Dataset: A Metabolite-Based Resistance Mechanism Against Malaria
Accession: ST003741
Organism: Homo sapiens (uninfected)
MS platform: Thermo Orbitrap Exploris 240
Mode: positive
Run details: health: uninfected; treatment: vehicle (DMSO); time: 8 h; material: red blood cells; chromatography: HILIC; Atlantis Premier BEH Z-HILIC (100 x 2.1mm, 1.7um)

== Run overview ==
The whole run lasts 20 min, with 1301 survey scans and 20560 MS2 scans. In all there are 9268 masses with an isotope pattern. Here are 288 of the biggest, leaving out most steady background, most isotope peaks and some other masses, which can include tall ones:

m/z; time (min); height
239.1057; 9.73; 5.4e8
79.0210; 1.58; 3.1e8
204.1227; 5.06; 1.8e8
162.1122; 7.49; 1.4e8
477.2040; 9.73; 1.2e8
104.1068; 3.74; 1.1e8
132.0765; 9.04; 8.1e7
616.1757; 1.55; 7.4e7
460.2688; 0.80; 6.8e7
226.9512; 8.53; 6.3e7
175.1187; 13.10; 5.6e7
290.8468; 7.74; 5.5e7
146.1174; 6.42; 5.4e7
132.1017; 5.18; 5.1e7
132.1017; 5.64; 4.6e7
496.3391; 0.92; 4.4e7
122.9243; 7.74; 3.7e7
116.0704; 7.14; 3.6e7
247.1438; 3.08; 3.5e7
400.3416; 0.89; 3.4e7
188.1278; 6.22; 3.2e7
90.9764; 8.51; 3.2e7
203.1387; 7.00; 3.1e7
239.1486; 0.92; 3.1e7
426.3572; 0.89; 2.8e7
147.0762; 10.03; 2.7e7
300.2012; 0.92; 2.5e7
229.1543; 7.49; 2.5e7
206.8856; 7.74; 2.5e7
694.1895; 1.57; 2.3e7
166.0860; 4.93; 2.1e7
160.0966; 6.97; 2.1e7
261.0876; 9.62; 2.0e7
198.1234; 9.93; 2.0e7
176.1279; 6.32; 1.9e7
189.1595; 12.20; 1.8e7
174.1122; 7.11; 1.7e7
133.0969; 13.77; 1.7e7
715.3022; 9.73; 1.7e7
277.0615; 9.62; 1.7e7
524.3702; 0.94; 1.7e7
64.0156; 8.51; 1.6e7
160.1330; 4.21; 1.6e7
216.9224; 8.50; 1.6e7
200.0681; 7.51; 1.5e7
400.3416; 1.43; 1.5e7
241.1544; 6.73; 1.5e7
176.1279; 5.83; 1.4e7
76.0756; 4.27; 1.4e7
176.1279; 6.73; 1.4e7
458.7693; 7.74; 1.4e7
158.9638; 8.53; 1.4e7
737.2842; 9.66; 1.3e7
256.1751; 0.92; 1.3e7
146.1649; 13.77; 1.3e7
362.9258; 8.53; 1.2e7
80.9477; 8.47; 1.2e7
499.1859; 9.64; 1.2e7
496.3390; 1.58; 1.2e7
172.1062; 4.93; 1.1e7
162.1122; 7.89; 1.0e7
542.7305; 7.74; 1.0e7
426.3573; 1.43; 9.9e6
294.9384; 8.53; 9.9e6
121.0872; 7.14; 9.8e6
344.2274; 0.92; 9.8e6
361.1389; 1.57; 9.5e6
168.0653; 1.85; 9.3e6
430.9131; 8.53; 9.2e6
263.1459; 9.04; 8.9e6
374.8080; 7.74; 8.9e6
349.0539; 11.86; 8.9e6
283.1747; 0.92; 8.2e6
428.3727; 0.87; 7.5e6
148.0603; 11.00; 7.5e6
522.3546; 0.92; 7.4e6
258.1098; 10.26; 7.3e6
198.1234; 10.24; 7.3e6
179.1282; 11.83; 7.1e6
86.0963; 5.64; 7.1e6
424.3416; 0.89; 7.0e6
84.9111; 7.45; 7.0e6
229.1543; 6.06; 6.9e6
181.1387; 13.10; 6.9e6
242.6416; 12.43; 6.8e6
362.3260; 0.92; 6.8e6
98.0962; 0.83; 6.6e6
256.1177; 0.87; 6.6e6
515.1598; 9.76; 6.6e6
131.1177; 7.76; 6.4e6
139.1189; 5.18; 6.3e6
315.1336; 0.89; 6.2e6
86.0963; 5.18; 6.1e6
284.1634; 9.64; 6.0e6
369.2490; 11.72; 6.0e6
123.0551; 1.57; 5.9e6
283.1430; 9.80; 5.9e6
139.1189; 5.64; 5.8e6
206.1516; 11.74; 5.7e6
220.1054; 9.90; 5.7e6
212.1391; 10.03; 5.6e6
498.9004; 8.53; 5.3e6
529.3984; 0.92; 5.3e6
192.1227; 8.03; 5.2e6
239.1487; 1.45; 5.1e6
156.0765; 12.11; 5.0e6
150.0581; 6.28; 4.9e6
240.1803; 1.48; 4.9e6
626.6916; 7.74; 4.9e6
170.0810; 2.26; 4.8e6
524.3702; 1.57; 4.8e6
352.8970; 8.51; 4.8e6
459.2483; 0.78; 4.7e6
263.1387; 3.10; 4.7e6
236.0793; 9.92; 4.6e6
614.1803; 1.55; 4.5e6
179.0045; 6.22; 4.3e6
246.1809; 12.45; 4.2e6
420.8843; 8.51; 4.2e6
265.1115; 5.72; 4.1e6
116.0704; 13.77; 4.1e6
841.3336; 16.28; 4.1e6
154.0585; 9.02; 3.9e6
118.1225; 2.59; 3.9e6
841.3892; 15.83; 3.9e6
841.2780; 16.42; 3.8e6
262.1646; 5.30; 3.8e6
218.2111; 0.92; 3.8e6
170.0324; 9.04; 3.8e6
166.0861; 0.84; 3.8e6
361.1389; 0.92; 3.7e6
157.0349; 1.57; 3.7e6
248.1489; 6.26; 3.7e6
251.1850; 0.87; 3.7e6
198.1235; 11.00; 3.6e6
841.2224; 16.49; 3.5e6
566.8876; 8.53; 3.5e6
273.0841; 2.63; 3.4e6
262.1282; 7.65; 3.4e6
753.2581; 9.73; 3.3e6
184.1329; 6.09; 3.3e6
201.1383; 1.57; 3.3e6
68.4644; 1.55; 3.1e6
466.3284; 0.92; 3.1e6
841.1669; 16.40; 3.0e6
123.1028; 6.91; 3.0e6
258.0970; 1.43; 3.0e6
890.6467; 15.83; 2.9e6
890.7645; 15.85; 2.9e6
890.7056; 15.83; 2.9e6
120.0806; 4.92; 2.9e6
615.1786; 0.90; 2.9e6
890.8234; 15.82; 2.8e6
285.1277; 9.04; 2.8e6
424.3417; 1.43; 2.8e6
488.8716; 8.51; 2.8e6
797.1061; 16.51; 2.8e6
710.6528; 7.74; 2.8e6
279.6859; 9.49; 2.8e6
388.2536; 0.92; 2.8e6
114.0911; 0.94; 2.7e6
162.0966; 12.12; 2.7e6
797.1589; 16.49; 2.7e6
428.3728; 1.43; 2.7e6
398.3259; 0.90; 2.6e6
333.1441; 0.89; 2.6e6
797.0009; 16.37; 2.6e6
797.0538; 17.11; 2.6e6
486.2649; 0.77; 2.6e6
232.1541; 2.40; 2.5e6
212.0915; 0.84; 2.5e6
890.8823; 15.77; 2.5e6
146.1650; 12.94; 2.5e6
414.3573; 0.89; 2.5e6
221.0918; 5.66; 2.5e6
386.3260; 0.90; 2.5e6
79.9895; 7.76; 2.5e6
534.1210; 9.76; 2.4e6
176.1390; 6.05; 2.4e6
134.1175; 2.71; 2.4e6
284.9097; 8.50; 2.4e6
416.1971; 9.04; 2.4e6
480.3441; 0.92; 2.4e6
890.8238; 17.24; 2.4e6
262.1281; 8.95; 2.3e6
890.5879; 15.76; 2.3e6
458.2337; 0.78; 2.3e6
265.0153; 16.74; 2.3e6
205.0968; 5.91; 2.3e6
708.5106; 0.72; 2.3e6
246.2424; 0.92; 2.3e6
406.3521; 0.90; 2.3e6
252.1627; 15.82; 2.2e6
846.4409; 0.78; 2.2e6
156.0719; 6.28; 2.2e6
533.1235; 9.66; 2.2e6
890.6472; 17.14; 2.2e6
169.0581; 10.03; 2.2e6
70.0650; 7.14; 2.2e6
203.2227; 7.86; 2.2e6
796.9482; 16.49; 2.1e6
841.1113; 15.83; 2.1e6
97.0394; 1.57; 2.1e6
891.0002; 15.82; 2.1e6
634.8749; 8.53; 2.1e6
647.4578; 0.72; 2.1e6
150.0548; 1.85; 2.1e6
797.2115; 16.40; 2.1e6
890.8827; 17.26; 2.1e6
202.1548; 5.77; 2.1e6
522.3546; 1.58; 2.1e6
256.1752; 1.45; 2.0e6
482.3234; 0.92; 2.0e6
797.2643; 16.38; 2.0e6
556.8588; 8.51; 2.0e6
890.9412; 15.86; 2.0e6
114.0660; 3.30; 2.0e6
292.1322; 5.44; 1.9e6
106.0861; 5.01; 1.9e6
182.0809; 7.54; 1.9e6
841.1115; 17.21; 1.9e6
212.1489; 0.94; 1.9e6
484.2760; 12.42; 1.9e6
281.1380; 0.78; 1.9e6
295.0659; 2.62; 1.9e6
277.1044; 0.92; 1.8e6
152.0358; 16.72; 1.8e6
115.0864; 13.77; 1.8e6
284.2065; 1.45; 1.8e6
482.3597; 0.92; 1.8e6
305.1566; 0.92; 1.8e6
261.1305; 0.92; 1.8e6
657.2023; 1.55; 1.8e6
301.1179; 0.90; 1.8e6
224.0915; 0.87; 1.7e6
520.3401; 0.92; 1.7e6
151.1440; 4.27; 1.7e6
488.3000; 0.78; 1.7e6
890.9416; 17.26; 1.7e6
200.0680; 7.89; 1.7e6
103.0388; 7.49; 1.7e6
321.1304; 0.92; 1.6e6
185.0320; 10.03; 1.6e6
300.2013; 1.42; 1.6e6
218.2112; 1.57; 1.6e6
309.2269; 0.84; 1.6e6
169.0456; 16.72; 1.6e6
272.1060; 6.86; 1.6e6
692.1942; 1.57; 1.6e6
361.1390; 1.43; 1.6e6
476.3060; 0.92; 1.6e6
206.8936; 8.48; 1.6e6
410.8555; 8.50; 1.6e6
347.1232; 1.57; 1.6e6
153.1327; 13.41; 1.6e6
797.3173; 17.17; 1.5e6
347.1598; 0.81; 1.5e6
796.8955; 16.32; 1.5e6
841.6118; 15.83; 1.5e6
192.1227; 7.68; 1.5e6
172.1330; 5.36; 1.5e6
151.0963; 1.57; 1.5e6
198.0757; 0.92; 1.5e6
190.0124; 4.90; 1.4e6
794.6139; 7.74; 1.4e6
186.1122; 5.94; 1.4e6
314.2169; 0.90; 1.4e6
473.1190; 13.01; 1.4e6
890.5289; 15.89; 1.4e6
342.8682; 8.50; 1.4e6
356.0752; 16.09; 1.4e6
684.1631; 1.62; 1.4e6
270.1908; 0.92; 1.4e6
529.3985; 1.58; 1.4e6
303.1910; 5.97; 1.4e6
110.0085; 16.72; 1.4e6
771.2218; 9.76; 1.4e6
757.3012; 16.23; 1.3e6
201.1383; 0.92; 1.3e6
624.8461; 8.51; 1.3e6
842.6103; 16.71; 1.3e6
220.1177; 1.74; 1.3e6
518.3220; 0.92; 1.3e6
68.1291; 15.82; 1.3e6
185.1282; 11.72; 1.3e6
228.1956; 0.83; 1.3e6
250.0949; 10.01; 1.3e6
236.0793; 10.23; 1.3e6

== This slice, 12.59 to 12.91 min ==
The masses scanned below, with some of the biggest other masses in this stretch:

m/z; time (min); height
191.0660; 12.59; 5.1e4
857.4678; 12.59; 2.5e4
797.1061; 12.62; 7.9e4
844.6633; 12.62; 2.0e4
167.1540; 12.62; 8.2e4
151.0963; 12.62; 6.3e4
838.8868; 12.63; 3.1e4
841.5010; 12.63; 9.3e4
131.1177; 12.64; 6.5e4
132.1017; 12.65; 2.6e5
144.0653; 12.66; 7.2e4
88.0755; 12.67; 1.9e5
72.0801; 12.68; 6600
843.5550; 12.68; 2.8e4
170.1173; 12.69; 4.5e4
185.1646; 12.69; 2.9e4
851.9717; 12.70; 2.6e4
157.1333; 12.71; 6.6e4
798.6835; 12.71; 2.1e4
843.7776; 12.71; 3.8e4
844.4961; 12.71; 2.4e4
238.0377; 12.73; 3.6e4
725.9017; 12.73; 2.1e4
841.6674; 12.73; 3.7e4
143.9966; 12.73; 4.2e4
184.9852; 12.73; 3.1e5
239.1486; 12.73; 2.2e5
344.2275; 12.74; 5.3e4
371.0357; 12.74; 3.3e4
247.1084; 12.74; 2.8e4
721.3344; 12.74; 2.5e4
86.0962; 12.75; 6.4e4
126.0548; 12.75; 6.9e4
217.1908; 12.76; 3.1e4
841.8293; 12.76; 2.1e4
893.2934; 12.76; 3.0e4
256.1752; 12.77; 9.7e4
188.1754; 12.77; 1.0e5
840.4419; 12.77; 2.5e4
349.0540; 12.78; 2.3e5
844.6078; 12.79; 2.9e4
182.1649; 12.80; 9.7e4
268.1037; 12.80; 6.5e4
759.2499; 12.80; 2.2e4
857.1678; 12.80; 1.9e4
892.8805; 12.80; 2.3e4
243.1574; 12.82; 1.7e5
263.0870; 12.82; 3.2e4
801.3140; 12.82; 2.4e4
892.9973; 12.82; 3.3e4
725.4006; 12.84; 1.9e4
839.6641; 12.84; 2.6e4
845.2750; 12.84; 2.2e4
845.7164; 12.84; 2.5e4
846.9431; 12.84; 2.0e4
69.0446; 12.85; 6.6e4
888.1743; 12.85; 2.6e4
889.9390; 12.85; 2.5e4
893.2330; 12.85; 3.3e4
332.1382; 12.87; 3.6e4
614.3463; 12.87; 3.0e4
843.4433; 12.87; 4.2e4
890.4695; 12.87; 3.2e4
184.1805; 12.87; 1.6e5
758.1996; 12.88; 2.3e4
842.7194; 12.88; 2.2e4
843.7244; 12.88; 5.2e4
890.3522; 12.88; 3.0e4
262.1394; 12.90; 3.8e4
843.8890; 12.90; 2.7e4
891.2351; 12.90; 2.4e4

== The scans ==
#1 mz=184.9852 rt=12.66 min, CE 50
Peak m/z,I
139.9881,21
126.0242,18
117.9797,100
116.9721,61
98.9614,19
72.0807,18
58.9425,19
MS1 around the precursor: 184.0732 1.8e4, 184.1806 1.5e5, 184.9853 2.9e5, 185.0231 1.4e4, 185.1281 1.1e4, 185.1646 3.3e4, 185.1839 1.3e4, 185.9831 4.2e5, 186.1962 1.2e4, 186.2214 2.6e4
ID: Reads as inorganic or metal-containing ion. Confidence 0.80.

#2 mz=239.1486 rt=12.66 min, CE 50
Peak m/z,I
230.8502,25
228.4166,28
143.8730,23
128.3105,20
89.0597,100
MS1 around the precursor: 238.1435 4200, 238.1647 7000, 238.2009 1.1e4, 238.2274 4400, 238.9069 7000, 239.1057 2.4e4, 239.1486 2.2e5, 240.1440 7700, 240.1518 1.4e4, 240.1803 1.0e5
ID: Tentatively pentaethylene glycol, OCCOCCOCCOCCOCCO (C10H22O6, [M+H]+). Confidence 0.52.
Possible structures for C10H22O6 [M+H]+ (probability):
0.52 pentaethylene glycol, OCCOCCOCCOCCOCCO
0.48 something else
Annotated peaks:
89.0597 C4H9O2+

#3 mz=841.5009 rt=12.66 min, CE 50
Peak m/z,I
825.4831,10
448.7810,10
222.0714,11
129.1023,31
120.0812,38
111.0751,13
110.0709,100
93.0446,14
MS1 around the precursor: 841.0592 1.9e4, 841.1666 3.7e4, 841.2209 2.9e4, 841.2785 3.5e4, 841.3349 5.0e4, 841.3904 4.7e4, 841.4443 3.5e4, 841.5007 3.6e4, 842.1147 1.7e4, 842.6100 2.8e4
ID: Fragments with one fitting formula: 129.1023 C6H13N2O+, 120.0812 C8H10N+, 110.0709 C5H8N3+, 93.0446 C5H5N2+. Commonly read as 120.0812 (phenylalanine immonium), 110.0709 (histidine immonium), though other structures fit. The spectrum may be mixed.

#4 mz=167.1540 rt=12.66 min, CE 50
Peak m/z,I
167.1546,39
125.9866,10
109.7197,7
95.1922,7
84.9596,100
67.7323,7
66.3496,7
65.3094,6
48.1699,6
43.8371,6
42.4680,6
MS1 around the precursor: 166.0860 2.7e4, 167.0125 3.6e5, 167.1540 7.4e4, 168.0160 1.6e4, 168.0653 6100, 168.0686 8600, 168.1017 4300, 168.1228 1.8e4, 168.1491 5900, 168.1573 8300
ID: Reads as inorganic or metal-containing ion. A better scan would help confirm this. Confidence 0.78. The spectrum may be mixed.

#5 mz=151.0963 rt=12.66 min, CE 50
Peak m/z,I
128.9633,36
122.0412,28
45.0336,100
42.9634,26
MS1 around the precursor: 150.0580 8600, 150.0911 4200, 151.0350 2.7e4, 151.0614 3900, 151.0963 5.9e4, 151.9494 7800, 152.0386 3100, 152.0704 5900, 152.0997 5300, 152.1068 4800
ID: Ion C6H15O4+, likely [M+H]+ of C6H14O4; structure open. Confidence 0.76.
Possible structures for C6H14O4 [M+H]+ (probability):
0.35 Triethylene glycol, OCCOCCOCCO
0.03 2,4-dimethoxybutane-1,3-diol, COCC(O)C(CO)OC
0.62 something else
Annotated peaks:
45.0336 C2H5O+

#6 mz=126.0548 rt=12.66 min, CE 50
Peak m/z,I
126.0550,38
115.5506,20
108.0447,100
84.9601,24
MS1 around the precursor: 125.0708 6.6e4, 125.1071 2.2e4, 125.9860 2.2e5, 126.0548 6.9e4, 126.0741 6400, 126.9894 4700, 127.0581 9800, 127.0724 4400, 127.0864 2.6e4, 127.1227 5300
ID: Ion C6H8NO2+, likely [M+H]+ of C6H7NO2; structure open. A better scan would help confirm this. Confidence 0.88. The spectrum may be mixed.
Possible structures for C6H7NO2 [M+H]+ (probability):
0.07 4-Aminocatechol, Nc1ccc(O)c(O)c1
0.04 6-(hydroxymethyl)pyridin-3-ol, OCc1ccc(O)cn1
0.89 something else
Annotated peaks:
108.0447 C6H6NO+
126.0550 C6H8NO2+ precursor

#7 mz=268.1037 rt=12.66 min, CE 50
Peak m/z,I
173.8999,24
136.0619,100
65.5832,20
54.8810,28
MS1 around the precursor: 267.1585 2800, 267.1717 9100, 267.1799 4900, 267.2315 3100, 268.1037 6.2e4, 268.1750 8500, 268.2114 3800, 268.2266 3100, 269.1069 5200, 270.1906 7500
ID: Composition C10H14N5O4+; not identified further. A better scan would help confirm this. Confidence 0.97.
Possible structures for C10H13N5O4 [M+H]+ (probability):
0.14 2-(hydroxymethyl)-5-(2-imino-1H-purin-9-yl)oxolane-3,4-diol, N=c1nc2c(c[nH]1)ncn2C1OC(CO)C(O)C1O
0.04 2-(6-aminopurin-9-yl)oxane-3,4,5-triol, Nc1ncnc2c1ncn2C1OCC(O)C(O)C1O
0.04 Adenosine, Nc1ncnc2c1ncn2C1OC(CO)C(O)C1O
0.78 something else
Annotated peaks:
136.0619 C5H6N5+

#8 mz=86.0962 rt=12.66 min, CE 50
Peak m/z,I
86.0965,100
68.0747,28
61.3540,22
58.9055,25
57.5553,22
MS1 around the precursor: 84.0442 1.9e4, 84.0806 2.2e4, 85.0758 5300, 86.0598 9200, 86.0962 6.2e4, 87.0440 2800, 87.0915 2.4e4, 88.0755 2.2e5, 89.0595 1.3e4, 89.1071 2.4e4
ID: Composition C5H12N+; not identified further. A better scan would help confirm this.

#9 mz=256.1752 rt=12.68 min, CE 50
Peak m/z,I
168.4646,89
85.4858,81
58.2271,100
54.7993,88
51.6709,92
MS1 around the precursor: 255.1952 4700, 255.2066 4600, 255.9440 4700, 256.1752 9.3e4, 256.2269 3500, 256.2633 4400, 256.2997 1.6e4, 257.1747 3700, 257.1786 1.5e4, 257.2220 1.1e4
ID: Composition C10H26NO6+; not identified further. Another ion of the same compound would help confirm this. Some main peaks are unassigned, so the spectrum may be mixed.

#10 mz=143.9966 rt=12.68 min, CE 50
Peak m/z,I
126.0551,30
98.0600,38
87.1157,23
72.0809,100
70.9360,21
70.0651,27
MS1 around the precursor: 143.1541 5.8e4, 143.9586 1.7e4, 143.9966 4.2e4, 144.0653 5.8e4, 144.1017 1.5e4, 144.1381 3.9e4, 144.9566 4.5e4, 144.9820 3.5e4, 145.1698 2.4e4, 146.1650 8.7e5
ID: Not annotated. The spectrum may be mixed.

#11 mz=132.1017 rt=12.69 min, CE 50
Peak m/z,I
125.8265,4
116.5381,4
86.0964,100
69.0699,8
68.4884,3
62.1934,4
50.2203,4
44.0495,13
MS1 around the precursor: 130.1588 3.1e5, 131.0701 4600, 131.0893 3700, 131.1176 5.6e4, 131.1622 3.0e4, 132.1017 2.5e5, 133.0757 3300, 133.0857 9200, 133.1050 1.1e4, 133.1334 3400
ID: Likely Leucine, CC(C)CC(N)C(=O)O or a close isomer (C6H13NO2, [M+H]+). Confidence 0.82. Likely class: Carboxylic acids and derivatives.
Annotated peaks:
44.0495 C2H6N+
69.0699 C5H9+
86.0964 C5H12N+

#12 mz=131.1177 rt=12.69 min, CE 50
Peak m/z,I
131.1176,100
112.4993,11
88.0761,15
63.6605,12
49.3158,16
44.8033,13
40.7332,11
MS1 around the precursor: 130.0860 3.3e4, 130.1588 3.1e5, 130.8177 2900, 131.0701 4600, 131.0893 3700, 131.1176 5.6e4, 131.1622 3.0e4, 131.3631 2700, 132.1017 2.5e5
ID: Composition C6H15N2O+; not identified further. A better scan would help confirm this.

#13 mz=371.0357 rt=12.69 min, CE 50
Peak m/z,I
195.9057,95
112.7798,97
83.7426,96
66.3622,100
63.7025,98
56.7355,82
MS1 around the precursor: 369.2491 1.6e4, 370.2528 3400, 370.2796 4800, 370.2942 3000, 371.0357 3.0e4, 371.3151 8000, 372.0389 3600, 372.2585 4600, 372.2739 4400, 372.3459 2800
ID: Composition C10H13N4NaO8P+; not identified further. Another ion of the same compound would help confirm this. Some main peaks are unassigned, so the spectrum may be mixed.

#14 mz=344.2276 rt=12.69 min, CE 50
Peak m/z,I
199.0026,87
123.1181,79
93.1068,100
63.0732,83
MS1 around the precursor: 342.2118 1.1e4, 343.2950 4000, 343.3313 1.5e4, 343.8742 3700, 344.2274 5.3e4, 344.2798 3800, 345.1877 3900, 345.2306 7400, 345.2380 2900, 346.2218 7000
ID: Tentative composition C14H34NO8+. A better scan would help confirm this. Some main peaks are unassigned, so the spectrum may be mixed.

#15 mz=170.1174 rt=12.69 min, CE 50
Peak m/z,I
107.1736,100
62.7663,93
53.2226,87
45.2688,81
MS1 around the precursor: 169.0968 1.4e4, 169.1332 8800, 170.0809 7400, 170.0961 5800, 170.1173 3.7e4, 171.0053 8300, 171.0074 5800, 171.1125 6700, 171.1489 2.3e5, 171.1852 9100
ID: Tentative composition C9H16NO2+. A better scan would help confirm this. Some main peaks are unassigned, so the spectrum may be mixed.

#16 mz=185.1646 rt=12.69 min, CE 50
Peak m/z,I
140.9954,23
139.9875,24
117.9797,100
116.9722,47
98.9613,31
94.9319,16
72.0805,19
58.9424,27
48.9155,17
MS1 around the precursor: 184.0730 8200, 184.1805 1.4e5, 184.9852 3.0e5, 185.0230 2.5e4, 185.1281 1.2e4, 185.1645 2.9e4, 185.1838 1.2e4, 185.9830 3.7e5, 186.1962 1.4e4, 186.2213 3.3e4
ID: Composition C10H21N2O+; not identified further. Another ion of the same compound would help confirm this. Some main peaks are unassigned, so the spectrum may be mixed. The spectrum may be mixed.

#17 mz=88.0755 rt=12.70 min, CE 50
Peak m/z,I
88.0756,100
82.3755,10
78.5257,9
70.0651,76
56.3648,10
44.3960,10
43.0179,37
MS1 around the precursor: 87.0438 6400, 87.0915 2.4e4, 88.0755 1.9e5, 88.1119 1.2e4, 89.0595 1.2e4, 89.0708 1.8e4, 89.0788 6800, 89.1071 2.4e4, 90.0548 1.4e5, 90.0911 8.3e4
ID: Ion C4H10NO+, likely [M+H]+ of C4H9NO; structure open. Confidence 0.88.
Possible structures for C4H9NO [M+H]+ (probability):
0.24 Dimethylacetamide, CC(=O)N(C)C
0.07 3-aminobutan-2-one, CC(=O)C(C)N
0.04 pyrrolidin-3-ol, OC1CCNC1
0.03 2-(1-Aziridinyl)ethanol, OCCN1CC1
0.62 something else
Annotated peaks:
43.0179 C2H3O+
70.0651 C4H8N+
88.0756 C4H10NO+ precursor

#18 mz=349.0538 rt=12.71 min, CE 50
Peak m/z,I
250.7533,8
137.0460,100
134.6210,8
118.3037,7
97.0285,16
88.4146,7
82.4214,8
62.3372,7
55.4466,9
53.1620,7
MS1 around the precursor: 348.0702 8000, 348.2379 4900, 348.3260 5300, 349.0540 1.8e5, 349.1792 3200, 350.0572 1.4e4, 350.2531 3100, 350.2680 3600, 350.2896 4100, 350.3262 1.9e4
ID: Tentatively Inosine-5'-monophosphate, O=c1nc[nH]c2c1ncn2C1OC(COP(=O)(O)O)C(O)C1O (C10H13N4O8P, [M+H]+). Confidence 0.60.
Possible structures for C10H13N4O8P [M+H]+ (probability):
0.60 Inosine-5'-monophosphate, O=c1nc[nH]c2c1ncn2C1OC(COP(=O)(O)O)C(O)C1O
0.05 Inosine 2'-phosphate, O=c1nc[nH]c2c1ncn2C1OC(CO)C(O)C1OP(=O)(O)O
0.05 inosine 3'-monophosphate, O=P(O)(O)OC1C(CO)OC(n2cnc3c(O)ncnc32)C1O
0.30 something else
Annotated peaks:
97.0285 C5H5O2+
137.0460 C5H5N4O+

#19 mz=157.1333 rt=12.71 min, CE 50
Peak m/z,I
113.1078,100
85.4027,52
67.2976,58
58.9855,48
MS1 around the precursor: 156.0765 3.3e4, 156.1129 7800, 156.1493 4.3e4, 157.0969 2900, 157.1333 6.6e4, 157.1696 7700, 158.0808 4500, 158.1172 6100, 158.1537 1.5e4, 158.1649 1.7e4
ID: Tentative composition C8H17N2O+. Some main peaks are unassigned, so the spectrum may be mixed.

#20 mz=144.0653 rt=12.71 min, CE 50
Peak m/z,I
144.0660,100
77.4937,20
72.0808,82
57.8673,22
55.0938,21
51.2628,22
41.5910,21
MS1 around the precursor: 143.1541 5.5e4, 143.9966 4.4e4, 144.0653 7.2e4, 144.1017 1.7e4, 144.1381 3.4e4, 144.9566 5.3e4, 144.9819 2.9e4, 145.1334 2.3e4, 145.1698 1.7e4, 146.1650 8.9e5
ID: Composition C6H10NO3+; not identified further. A better scan would help confirm this. The spectrum may be mixed.

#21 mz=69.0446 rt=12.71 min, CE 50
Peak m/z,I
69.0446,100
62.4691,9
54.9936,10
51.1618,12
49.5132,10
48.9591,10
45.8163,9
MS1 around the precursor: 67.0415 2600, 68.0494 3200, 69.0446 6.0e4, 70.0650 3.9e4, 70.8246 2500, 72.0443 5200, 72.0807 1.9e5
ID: Composition C3H5N2+; not identified further. Possibly formed in the source.

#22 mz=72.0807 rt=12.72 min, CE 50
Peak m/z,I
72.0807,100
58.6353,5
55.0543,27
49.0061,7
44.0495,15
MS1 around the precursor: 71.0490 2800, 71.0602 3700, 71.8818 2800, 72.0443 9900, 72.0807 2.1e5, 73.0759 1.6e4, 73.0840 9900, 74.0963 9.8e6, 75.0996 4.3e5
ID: Ion C4H10N+, likely [M+H]+ of C4H9N; structure open. Confidence 0.83.
Possible structures for C4H9N [M+H]+ (probability):
0.18 Pyrrolidine, C1CCNC1
0.82 something else
Annotated peaks:
44.0495 C2H6N+
55.0543 C4H7+
72.0807 C4H10N+ precursor

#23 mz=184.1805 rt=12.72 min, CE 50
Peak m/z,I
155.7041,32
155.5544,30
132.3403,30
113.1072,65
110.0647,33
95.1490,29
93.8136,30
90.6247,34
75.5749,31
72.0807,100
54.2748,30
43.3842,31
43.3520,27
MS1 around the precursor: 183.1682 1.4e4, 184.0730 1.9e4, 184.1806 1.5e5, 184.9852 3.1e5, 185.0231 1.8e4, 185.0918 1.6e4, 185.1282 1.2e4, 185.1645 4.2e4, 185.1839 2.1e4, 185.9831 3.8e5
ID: Ion C10H22N3+, likely [M+H]+ of C10H21N3; structure open. Some main peaks are unassigned, so the spectrum may be mixed.

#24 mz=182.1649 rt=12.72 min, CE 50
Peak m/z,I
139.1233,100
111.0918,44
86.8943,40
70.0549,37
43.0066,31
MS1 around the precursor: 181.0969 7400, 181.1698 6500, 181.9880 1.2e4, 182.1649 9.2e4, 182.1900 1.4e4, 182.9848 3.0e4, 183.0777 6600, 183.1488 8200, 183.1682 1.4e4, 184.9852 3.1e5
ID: Ion C10H20N3+, likely [M+H]+ of C10H19N3; structure open. Confidence 0.72.
Annotated peaks:
111.0918 C6H11N2+
139.1233 C8H15N2+

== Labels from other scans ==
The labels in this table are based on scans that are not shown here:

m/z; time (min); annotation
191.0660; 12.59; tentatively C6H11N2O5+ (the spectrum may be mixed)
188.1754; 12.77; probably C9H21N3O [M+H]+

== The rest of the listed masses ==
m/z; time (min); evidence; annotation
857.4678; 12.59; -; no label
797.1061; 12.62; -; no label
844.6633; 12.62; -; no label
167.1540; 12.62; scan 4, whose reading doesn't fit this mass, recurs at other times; no label (perhaps background, or a peak's tail)
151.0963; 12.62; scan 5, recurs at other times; probably C6H14O4 [M+H]+ (perhaps background, or a peak's tail)
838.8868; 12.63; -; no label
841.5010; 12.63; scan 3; no label
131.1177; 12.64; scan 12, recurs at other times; probably C6H15N2O+ (perhaps background, or a peak's tail)
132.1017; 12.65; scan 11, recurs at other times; likely Leucine or an isomer, C6H13NO2 [M+H]+ (perhaps background, or a peak's tail)
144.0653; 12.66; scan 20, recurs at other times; probably C6H10NO3+ (the spectrum may be mixed) (perhaps background, or a peak's tail)
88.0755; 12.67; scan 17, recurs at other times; probably C4H9NO [M+H]+ (perhaps background, or a peak's tail)
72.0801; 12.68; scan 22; probably C4H9N [M+H]+
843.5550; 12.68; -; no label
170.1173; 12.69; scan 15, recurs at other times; tentatively C9H16NO2+ (the spectrum may be mixed) (perhaps background, or a peak's tail)
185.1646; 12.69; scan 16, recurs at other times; probably C10H21N2O+ (the spectrum may be mixed) (perhaps background, or a peak's tail)
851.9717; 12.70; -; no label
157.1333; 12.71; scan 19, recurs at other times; tentatively C8H17N2O+ (the spectrum may be mixed) (perhaps background, or a peak's tail)
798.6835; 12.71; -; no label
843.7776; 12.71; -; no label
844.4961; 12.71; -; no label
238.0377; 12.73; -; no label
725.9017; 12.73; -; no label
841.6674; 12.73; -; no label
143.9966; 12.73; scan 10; no label
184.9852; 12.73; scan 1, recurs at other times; probably an inorganic or metal-containing ion (perhaps background, or a peak's tail)
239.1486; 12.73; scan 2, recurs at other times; tentatively pentaethylene glycol, C10H22O6 [M+H]+, usually a lab contaminant (perhaps background, or a peak's tail)
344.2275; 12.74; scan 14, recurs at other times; tentatively C14H34NO8+ (the spectrum may be mixed) (perhaps background, or a peak's tail)
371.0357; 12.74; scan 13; probably C10H13N4NaO8P+ (the spectrum may be mixed)
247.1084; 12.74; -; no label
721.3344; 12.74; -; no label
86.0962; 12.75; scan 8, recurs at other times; probably C5H12N+ (perhaps background, or a peak's tail)
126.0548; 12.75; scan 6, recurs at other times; probably C6H7NO2 [M+H]+ (the spectrum may be mixed) (perhaps background, or a peak's tail)
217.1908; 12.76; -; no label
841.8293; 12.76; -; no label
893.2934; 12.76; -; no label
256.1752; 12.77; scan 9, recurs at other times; probably C10H26NO6+ (the spectrum may be mixed) (perhaps background, or a peak's tail)
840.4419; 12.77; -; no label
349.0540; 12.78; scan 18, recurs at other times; tentatively Inosine-5'-monophosphate, C10H13N4O8P [M+H]+ (perhaps background, or a peak's tail)
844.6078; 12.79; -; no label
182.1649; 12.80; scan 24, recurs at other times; probably C10H19N3 [M+H]+ (perhaps background, or a peak's tail)
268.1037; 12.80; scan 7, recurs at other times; probably C10H14N5O4+ (perhaps background, or a peak's tail)
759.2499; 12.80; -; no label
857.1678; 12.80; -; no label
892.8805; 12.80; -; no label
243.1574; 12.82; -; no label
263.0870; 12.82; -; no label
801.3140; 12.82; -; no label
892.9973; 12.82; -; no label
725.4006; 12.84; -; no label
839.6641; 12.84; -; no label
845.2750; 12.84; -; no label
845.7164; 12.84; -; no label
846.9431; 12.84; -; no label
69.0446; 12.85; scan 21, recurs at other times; probably C3H5N2+ (perhaps background, or a peak's tail)
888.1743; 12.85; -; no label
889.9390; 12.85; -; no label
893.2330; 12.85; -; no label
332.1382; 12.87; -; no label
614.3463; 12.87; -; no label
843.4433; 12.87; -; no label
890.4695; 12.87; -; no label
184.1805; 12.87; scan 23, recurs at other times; probably C10H21N3 [M+H]+ (the spectrum may be mixed) (perhaps background, or a peak's tail)
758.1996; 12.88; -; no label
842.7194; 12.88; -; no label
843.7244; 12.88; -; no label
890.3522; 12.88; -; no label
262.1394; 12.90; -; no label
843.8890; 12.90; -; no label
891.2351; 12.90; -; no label